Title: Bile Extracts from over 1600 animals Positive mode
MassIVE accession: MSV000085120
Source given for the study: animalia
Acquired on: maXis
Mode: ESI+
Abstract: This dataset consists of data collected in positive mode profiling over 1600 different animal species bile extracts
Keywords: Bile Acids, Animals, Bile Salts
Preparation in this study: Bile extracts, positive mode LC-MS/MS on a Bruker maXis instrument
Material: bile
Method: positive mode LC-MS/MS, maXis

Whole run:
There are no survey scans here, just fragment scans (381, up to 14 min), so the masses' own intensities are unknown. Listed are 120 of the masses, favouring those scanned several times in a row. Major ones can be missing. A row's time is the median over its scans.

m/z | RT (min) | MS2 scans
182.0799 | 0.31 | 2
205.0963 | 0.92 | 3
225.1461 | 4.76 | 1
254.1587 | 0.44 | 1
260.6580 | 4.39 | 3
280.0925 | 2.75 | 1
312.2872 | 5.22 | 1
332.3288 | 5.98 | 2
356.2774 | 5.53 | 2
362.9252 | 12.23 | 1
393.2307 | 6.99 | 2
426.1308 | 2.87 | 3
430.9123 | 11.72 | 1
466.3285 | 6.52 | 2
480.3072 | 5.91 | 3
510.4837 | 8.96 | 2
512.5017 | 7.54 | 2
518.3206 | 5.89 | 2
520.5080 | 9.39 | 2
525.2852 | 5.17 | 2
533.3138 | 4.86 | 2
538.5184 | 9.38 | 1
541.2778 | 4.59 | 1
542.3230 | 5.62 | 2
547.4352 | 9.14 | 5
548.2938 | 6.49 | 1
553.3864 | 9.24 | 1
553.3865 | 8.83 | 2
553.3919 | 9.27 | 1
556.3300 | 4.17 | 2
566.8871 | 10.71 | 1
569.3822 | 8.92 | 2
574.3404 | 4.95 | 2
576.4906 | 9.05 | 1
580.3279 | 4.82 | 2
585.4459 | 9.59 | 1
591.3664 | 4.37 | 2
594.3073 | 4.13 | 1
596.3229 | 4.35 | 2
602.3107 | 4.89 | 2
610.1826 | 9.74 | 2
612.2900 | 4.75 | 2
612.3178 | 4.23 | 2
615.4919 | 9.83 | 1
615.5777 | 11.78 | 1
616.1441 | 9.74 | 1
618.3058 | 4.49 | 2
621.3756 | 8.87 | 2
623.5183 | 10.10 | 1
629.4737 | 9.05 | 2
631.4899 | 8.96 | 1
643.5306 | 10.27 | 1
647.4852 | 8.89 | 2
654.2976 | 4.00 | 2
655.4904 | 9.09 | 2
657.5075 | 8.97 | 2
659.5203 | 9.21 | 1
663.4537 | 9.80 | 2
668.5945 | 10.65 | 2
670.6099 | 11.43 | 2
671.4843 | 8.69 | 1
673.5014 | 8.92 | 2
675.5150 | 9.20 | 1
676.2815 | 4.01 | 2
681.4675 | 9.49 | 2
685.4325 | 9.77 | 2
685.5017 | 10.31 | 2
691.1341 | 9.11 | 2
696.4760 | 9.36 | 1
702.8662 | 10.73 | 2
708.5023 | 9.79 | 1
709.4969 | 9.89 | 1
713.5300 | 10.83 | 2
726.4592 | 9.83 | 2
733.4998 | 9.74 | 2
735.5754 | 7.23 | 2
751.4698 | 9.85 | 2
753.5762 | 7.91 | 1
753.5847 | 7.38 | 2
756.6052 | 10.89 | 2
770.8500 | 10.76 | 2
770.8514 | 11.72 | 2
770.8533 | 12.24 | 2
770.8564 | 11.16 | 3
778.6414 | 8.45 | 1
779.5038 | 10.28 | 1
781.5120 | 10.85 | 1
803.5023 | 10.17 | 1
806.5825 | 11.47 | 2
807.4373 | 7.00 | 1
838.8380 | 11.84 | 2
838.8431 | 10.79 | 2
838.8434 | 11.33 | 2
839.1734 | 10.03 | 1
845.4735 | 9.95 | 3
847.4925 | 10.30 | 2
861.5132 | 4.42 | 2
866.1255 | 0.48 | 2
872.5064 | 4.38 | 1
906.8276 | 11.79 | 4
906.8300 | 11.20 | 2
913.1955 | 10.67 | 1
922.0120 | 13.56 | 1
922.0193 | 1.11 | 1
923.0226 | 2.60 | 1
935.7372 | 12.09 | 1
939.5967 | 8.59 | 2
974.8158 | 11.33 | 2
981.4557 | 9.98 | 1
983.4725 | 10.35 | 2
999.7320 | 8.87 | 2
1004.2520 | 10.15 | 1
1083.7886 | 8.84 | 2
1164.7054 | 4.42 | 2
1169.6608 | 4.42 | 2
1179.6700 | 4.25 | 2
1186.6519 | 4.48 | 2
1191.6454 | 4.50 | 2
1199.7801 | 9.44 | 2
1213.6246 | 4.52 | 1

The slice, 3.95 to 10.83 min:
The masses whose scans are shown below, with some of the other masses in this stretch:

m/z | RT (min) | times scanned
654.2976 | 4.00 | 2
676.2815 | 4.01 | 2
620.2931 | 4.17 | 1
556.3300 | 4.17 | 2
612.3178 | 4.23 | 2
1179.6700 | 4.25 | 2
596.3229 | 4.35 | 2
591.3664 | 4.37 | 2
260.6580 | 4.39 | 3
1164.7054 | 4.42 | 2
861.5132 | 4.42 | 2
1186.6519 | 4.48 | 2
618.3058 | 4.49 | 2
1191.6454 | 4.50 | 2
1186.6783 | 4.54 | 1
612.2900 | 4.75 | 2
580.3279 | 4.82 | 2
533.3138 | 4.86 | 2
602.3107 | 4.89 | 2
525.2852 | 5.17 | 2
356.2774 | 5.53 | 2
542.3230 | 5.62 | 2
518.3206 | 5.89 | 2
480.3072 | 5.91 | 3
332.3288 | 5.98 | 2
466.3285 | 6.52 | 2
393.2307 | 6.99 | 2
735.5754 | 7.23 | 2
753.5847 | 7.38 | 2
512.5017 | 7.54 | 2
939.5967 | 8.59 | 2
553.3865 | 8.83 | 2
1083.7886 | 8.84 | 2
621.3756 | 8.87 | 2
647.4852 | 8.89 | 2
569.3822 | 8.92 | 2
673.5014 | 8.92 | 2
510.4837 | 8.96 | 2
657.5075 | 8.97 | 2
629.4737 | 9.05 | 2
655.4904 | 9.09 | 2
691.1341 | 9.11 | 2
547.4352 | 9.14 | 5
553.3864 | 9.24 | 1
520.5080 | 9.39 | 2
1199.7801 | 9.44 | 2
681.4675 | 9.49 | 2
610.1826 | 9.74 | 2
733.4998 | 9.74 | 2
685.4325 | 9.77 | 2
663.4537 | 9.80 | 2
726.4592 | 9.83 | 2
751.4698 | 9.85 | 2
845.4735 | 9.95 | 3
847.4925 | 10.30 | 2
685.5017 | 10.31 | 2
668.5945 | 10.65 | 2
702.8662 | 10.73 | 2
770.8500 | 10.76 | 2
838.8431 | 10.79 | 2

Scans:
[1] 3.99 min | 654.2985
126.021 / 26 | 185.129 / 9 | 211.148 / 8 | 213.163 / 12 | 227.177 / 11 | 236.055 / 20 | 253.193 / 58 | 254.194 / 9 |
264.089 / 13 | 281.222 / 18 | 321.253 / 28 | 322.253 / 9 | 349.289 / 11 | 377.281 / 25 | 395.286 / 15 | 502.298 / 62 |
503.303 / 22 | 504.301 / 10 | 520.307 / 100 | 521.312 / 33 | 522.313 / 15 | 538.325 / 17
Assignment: The ion is C29H52NO11S2+. Confidence 0.96. Likely class: Steroids and steroid derivatives.
Assigned peaks:
  377.281: C27H37O+
  253.193: C19H25+
  227.177: C17H23+
  213.163: C16H21+
  211.148: C16H19+
  126.021: C2H8NO3S+

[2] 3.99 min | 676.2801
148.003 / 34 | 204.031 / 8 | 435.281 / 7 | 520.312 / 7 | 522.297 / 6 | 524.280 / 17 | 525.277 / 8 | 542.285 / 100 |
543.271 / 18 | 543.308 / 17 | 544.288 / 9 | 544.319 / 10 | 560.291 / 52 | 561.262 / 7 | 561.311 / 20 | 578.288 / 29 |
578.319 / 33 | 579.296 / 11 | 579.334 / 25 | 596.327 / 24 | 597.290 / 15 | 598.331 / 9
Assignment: Tentative composition C29H51NNaO11S2+. Confidence 0.52.
Assigned peaks:
  596.327: C29H51NNaO8S+ loss of SO3
  542.285: C24H48NO8S2+

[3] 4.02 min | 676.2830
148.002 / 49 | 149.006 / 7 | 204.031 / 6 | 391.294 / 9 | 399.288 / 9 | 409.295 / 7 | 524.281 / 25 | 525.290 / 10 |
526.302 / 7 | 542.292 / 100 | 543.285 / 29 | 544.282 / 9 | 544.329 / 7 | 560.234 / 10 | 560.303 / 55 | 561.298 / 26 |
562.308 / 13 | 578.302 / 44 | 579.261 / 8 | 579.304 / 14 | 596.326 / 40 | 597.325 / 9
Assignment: The ion is C29H51NNaO11S2+. Confidence 0.93. Likely class: Steroids and steroid derivatives. This ion alone may not settle the call.
Assigned peaks:
  597.325: C29H50NaO11+ loss of HNS2
  596.326: C29H51NNaO8S+ loss of SO3

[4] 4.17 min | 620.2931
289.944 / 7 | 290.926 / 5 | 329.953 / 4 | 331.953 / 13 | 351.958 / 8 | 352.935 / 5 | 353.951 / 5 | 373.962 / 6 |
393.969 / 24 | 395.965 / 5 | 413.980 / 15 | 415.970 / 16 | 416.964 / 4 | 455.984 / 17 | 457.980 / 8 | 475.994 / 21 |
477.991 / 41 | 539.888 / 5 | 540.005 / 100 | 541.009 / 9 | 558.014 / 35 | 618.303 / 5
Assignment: Tentative composition C38H42N3O3S+. This ion alone may not settle the call. Much of the strong signal is not assigned to this ion.

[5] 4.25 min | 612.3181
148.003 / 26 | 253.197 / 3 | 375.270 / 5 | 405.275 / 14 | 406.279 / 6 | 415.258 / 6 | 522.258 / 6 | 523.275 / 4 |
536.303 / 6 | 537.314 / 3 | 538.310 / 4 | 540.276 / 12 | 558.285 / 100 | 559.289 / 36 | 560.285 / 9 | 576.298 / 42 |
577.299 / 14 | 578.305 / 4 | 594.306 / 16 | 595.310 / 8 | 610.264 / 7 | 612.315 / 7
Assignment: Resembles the [M+Na]+ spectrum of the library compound (CC(CCC(O)C(C)C(=O)NCCS(=O)(=O)O)C1CCC2C3C(O)CC4CC(O)CCC4(C)C3CC(O)C12C, m/z 596.3228); the precursor differs by +O. That gives C29H51NO9S ([M+Na]+). The formula is firmer than the structure.
Assigned peaks:
  612.315: C29H51NNaO9S+ precursor
  594.306: C29H49NNaO8S+ loss of H2O

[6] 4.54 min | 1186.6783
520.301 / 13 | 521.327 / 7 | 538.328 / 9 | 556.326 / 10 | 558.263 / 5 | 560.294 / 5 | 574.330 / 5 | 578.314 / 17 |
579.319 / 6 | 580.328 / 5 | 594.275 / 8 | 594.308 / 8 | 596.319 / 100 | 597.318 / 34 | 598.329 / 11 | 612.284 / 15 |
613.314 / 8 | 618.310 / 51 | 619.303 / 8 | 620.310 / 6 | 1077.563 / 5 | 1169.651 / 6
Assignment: Tentative composition C60H100NO22+. This ion alone may not settle the call. Much of the strong signal is not assigned to this ion.

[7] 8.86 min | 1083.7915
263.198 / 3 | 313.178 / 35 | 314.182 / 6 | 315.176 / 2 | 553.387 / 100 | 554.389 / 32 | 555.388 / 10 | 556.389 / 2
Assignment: Tentative composition C60H116NaO10S2+. This ion alone may not settle the call. Much of the strong signal is not assigned to this ion.

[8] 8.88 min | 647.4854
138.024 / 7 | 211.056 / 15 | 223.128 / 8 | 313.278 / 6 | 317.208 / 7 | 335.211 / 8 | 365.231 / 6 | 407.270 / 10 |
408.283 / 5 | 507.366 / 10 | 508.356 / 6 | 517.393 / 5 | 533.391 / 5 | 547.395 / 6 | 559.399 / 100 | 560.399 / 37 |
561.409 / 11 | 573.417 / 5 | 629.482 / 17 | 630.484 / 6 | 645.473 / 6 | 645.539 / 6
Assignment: Tentative composition C37H68NaO7+. A better scan would help confirm this. Confidence 0.72.
Assigned peaks:
  573.417: C33H58NaO6+ loss of C4H10O
  559.399: C32H56NaO6+ loss of C5H12O
  547.395: C31H56NaO6+
  223.128: C11H20NaO3+
  211.056: C8H12NaO5+

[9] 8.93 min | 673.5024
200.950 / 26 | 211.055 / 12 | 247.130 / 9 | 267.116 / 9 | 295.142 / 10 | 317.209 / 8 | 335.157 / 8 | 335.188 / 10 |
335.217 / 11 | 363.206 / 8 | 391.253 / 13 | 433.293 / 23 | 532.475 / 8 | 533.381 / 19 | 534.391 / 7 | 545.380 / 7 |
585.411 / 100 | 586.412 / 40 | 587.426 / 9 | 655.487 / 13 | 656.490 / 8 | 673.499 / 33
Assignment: Tentative composition C39H70NaO7+. This ion alone may not settle the call. Confidence 0.61.
Assigned peaks:
  673.499: C39H70NaO7+ precursor
  655.487: C39H68NaO6+ loss of H2O
  585.411: C34H58NaO6+ loss of C5H12O
  545.380: C31H54NaO6+
  335.217: C18H32NaO4+
  335.188: C19H27O5+

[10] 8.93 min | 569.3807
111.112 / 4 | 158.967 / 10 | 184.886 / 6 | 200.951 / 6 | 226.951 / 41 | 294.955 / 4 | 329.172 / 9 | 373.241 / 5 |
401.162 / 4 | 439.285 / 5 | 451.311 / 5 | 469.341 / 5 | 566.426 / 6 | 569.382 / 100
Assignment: The ion is C33H54NaO6+. This ion alone may not settle the call.

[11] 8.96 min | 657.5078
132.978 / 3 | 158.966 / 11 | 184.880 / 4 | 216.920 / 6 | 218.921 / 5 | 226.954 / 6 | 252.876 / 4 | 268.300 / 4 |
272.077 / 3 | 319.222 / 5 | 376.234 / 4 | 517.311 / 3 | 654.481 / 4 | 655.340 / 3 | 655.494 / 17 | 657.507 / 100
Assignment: Tentative composition C39H70NaO6+. A better scan would help confirm this.

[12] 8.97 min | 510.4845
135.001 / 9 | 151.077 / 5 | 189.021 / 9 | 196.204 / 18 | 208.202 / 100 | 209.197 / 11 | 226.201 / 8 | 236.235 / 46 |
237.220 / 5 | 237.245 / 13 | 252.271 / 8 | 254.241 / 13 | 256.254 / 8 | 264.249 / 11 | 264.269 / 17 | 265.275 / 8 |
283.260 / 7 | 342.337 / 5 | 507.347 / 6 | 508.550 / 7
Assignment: The ion is C32H64NO3+. A better scan would help confirm this. Much of the strong signal is not assigned to this ion.

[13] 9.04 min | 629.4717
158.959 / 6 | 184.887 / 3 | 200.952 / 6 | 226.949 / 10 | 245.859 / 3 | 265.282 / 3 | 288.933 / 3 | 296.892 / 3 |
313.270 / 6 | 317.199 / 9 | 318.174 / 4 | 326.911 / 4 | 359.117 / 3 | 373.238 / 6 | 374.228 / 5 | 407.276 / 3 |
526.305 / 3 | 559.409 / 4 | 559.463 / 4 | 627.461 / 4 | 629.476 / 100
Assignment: The ion is C37H66NaO6+. A better scan would help confirm this.

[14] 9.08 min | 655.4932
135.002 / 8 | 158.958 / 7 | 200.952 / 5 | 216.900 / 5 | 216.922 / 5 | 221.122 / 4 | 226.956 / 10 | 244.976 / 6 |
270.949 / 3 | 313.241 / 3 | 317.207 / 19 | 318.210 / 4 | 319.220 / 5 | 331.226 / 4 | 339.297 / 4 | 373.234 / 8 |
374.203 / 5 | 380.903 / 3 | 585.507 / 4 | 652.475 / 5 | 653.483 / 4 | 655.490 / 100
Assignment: Tentative composition C39H68NaO6+. This ion alone may not settle the call.

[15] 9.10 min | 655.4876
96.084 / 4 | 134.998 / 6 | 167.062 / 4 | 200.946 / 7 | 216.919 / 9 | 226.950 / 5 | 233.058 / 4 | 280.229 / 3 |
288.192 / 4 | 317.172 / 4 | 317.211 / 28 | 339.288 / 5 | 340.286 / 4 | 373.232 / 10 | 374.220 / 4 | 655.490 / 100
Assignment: Tentative composition C39H68NaO6+.
Assigned peaks:
  655.490: C39H68NaO6+ precursor
  373.232: C21H34NaO4+

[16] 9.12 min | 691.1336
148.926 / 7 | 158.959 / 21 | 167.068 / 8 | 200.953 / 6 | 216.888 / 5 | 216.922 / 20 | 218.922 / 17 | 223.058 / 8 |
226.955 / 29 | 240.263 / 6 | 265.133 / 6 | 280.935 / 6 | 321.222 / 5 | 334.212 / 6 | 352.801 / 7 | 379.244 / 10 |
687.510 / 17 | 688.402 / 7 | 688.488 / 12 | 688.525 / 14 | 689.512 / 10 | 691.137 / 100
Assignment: Reads as inorganic or metal-containing ion. A better scan would help confirm this. Confidence 0.78.

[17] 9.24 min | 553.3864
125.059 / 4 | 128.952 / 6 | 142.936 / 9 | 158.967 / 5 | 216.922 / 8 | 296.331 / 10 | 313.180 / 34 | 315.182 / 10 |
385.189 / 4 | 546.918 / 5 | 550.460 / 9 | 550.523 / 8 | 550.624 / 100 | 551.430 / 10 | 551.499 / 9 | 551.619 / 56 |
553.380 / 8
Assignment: Tentative composition C33H54NaO5+. This ion alone may not settle the call. Much of the strong signal is not assigned to this ion.

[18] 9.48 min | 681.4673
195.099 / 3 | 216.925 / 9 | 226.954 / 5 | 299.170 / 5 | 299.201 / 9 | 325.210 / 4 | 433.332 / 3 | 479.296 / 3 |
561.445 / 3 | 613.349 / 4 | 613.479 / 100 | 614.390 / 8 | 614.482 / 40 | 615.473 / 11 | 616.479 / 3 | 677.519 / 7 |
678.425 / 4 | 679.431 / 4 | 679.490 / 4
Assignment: Tentative composition C40H66NaO7+. This ion alone may not settle the call. Confidence 0.55.

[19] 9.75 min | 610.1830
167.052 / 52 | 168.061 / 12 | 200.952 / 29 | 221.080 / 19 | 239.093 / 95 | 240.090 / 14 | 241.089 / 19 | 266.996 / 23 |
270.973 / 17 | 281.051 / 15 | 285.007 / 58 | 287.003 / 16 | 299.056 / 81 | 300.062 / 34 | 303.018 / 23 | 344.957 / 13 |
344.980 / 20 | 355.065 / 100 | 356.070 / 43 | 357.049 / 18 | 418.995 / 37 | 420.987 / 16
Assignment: Reads as siloxane background ion. A better scan would help confirm this. Confidence 0.93.

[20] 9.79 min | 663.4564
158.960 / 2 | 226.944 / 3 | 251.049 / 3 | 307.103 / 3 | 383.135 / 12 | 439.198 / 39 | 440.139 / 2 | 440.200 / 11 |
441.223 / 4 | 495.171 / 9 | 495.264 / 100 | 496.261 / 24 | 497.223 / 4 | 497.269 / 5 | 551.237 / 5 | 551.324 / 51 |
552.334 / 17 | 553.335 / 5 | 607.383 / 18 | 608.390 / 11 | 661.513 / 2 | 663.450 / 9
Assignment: Likely Tris(2,4-di-tert-butylphenyl)phosphate, CC(C)(C)c1ccc(OP(=O)(Oc2ccc(C(C)(C)C)cc2C(C)(C)C)Oc2ccc(C(C)(C)C)cc2C(C)(C)C)c(C(C)(C)C)c1 (C42H63O4P, [M+H]+). Confidence 0.83. Likely class: Organic phosphoric acids and derivatives.
Assigned peaks:
  663.450: C42H64O4P+ precursor
  551.324: C34H48O4P+
  495.264: C30H40O4P+
Possible structures for C42H63O4P [M+H]+ (probability):
  Tris(2,4-di-tert-butylphenyl)phosphate, CC(C)(C)c1ccc(OP(=O)(Oc2ccc(C(C)(C)C)cc2C(C)(C)C)Oc2ccc(C(C)(C)C)cc2C(C)(C)C)c(C(C)(C)C)c1: 0.83
  not listed: 0.17

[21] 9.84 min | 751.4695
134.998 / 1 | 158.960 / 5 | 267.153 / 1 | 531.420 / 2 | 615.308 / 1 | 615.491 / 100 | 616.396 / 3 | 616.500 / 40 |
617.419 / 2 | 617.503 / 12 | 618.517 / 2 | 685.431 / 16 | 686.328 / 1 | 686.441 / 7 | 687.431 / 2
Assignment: Tentative composition C40H73KO8P+. This ion alone may not settle the call. Confidence 0.63.
Assigned peaks:
  685.431: C39H67KO5P+
  158.960: C3H5KO3P+

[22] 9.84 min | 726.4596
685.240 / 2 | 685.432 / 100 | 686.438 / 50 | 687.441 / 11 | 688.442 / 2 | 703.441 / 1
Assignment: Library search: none. Tentative formulas, best first: C35H68NO14+, score 0.13.

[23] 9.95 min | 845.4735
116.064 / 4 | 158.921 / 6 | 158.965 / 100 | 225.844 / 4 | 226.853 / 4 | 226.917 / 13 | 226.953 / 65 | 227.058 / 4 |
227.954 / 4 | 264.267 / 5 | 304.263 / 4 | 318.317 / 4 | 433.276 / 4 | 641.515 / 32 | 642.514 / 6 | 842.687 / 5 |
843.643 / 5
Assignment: Tentative composition C45H75KO10P+. This ion alone may not settle the call. Much of the strong signal is not assigned to this ion.

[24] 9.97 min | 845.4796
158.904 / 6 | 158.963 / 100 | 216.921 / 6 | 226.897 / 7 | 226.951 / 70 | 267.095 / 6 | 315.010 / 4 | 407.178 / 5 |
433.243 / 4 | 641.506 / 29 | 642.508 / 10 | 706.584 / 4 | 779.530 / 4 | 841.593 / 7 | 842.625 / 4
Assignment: Tentative composition C45H75KO10P+. This ion alone may not settle the call. Much of the strong signal is not assigned to this ion.

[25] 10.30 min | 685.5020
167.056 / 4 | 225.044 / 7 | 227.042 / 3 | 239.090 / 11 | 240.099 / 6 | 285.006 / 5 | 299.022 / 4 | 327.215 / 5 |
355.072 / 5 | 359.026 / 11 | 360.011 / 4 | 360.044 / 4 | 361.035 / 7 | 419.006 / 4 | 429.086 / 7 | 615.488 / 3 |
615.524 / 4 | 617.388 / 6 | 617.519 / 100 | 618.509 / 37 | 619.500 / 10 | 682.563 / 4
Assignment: Reads as inorganic or metal-containing ion. A better scan would help confirm this. Confidence 0.78.

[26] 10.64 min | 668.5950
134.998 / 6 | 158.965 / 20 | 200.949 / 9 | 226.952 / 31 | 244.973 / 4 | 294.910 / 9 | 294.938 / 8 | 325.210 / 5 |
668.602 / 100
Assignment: Reads as inorganic or metal-containing ion. Confidence 0.80.

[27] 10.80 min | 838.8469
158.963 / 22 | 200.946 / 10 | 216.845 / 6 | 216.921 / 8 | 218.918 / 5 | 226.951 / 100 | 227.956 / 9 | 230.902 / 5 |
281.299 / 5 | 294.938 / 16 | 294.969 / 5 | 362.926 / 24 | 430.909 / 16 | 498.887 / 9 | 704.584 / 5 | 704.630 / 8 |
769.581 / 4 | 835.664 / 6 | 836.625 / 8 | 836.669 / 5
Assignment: Probably not a sample metabolite as such: salt cluster ion, C12H8O20F6Na11+. Confidence 0.89.

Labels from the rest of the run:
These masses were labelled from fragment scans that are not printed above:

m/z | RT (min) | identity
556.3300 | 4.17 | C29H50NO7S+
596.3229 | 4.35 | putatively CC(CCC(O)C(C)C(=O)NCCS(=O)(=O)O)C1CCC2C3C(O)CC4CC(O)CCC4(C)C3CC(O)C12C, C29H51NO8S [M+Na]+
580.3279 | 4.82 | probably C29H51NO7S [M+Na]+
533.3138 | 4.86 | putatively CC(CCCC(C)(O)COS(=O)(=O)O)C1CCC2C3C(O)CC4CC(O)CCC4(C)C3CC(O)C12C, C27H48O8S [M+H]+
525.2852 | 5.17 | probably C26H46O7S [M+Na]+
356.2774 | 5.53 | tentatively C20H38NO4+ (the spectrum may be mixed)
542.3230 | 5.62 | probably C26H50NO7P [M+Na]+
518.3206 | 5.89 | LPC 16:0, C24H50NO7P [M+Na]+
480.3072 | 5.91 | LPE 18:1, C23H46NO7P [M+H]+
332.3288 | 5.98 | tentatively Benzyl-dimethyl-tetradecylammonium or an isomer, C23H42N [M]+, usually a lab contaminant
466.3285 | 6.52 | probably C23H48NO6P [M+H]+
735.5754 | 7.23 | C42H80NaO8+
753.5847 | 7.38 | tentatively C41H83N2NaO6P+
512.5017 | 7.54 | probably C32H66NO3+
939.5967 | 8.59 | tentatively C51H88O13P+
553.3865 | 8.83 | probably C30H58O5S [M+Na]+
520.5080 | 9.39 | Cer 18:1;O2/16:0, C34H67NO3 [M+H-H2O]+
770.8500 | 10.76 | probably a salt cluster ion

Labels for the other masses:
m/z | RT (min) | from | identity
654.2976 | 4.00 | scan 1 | C29H52NO11S2+
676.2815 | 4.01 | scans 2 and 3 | tentatively C29H51NNaO11S2+
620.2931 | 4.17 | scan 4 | tentatively C38H42N3O3S+ (the spectrum may be mixed)
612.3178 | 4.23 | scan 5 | probably C29H51NO9S [M+Na]+
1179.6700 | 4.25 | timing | probably [2M+H]+ of the molecule that gives 612.3178 (C29H51NO9S)
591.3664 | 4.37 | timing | probably [M+NH4]+ of the molecule that gives 596.3229 (C29H51NO8S)
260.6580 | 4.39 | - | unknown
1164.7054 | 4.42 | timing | probably [2M+NH4]+ of the molecule that gives 596.3229 (C29H51NO8S)
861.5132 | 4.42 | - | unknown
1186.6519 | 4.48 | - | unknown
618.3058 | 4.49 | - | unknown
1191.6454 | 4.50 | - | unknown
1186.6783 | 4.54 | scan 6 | tentatively C60H100NO22+ (the spectrum may be mixed)
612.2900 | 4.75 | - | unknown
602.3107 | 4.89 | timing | probably [M+2Na-H]+ of the molecule that gives 580.3279 (C29H51NO7S)
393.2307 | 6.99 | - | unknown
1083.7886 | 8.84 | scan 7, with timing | probably [2M+Na]+ of the molecule that gives 553.3865 (C30H58O5S)
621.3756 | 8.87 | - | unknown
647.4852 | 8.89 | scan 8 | tentatively C37H68NaO7+
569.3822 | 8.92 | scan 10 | probably C33H54NaO6+
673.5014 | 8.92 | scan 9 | tentatively C39H70NaO7+
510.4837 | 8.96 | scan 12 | probably C32H64NO3+ (the spectrum may be mixed)
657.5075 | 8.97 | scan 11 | tentatively C39H70NaO6+
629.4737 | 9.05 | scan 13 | probably C37H66NaO6+
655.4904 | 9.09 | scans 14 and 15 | tentatively C39H68NaO6+
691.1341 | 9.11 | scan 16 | probably an inorganic or metal-containing ion
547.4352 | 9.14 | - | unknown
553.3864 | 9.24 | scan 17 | tentatively C33H54NaO5+ (the spectrum may be mixed)
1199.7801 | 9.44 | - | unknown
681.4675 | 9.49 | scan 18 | tentatively C40H66NaO7+
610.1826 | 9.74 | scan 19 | probably a siloxane background ion
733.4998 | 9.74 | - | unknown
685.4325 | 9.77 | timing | probably [M+Na]+ of the molecule that gives 663.4537 (likely Tris(2,4-di-tert-butylphenyl)phosphate), usually a lab contaminant
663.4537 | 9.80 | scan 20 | likely Tris(2,4-di-tert-butylphenyl)phosphate, C42H63O4P [M+H]+, usually a lab contaminant
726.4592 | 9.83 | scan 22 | unknown
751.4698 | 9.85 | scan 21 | tentatively C40H73KO8P+
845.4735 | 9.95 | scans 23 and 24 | tentatively C45H75KO10P+ (the spectrum may be mixed)
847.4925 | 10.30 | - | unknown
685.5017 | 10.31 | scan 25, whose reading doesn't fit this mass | unknown
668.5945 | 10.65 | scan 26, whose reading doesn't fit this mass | unknown
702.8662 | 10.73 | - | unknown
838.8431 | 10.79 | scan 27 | probably a salt cluster ion

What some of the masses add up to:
- At 4.23 min, 2 masses probably come from one molecule, C29H51NO9S: 612.3178 [M+Na]+ and 1179.6700 [2M+H]+.
- At 4.35 min, 3 masses probably come from one molecule, putatively CC(CCC(O)C(C)C(=O)NCCS(=O)(=O)O)C1CCC2C3C(O)CC4CC(O)CCC4(C)C3CC(O)C12C (C29H51NO8S): 596.3229 [M+Na]+, 591.3664 [M+NH4]+ and 1164.7054 [2M+NH4]+.
- At 4.82 min, 2 masses probably come from one molecule, C29H51NO7S: 580.3279 [M+Na]+ and 602.3107 [M+2Na-H]+.
- At 8.83 min, 2 masses probably come from one molecule, C30H58O5S: 553.3865 [M+Na]+ and 1083.7886 [2M+Na]+.
- At 9.80 min, 2 masses probably come from one molecule, likely Tris(2,4-di-tert-butylphenyl)phosphate (C42H63O4P), usually a lab contaminant: 663.4537 [M+H]+ and 685.4325 [M+Na]+.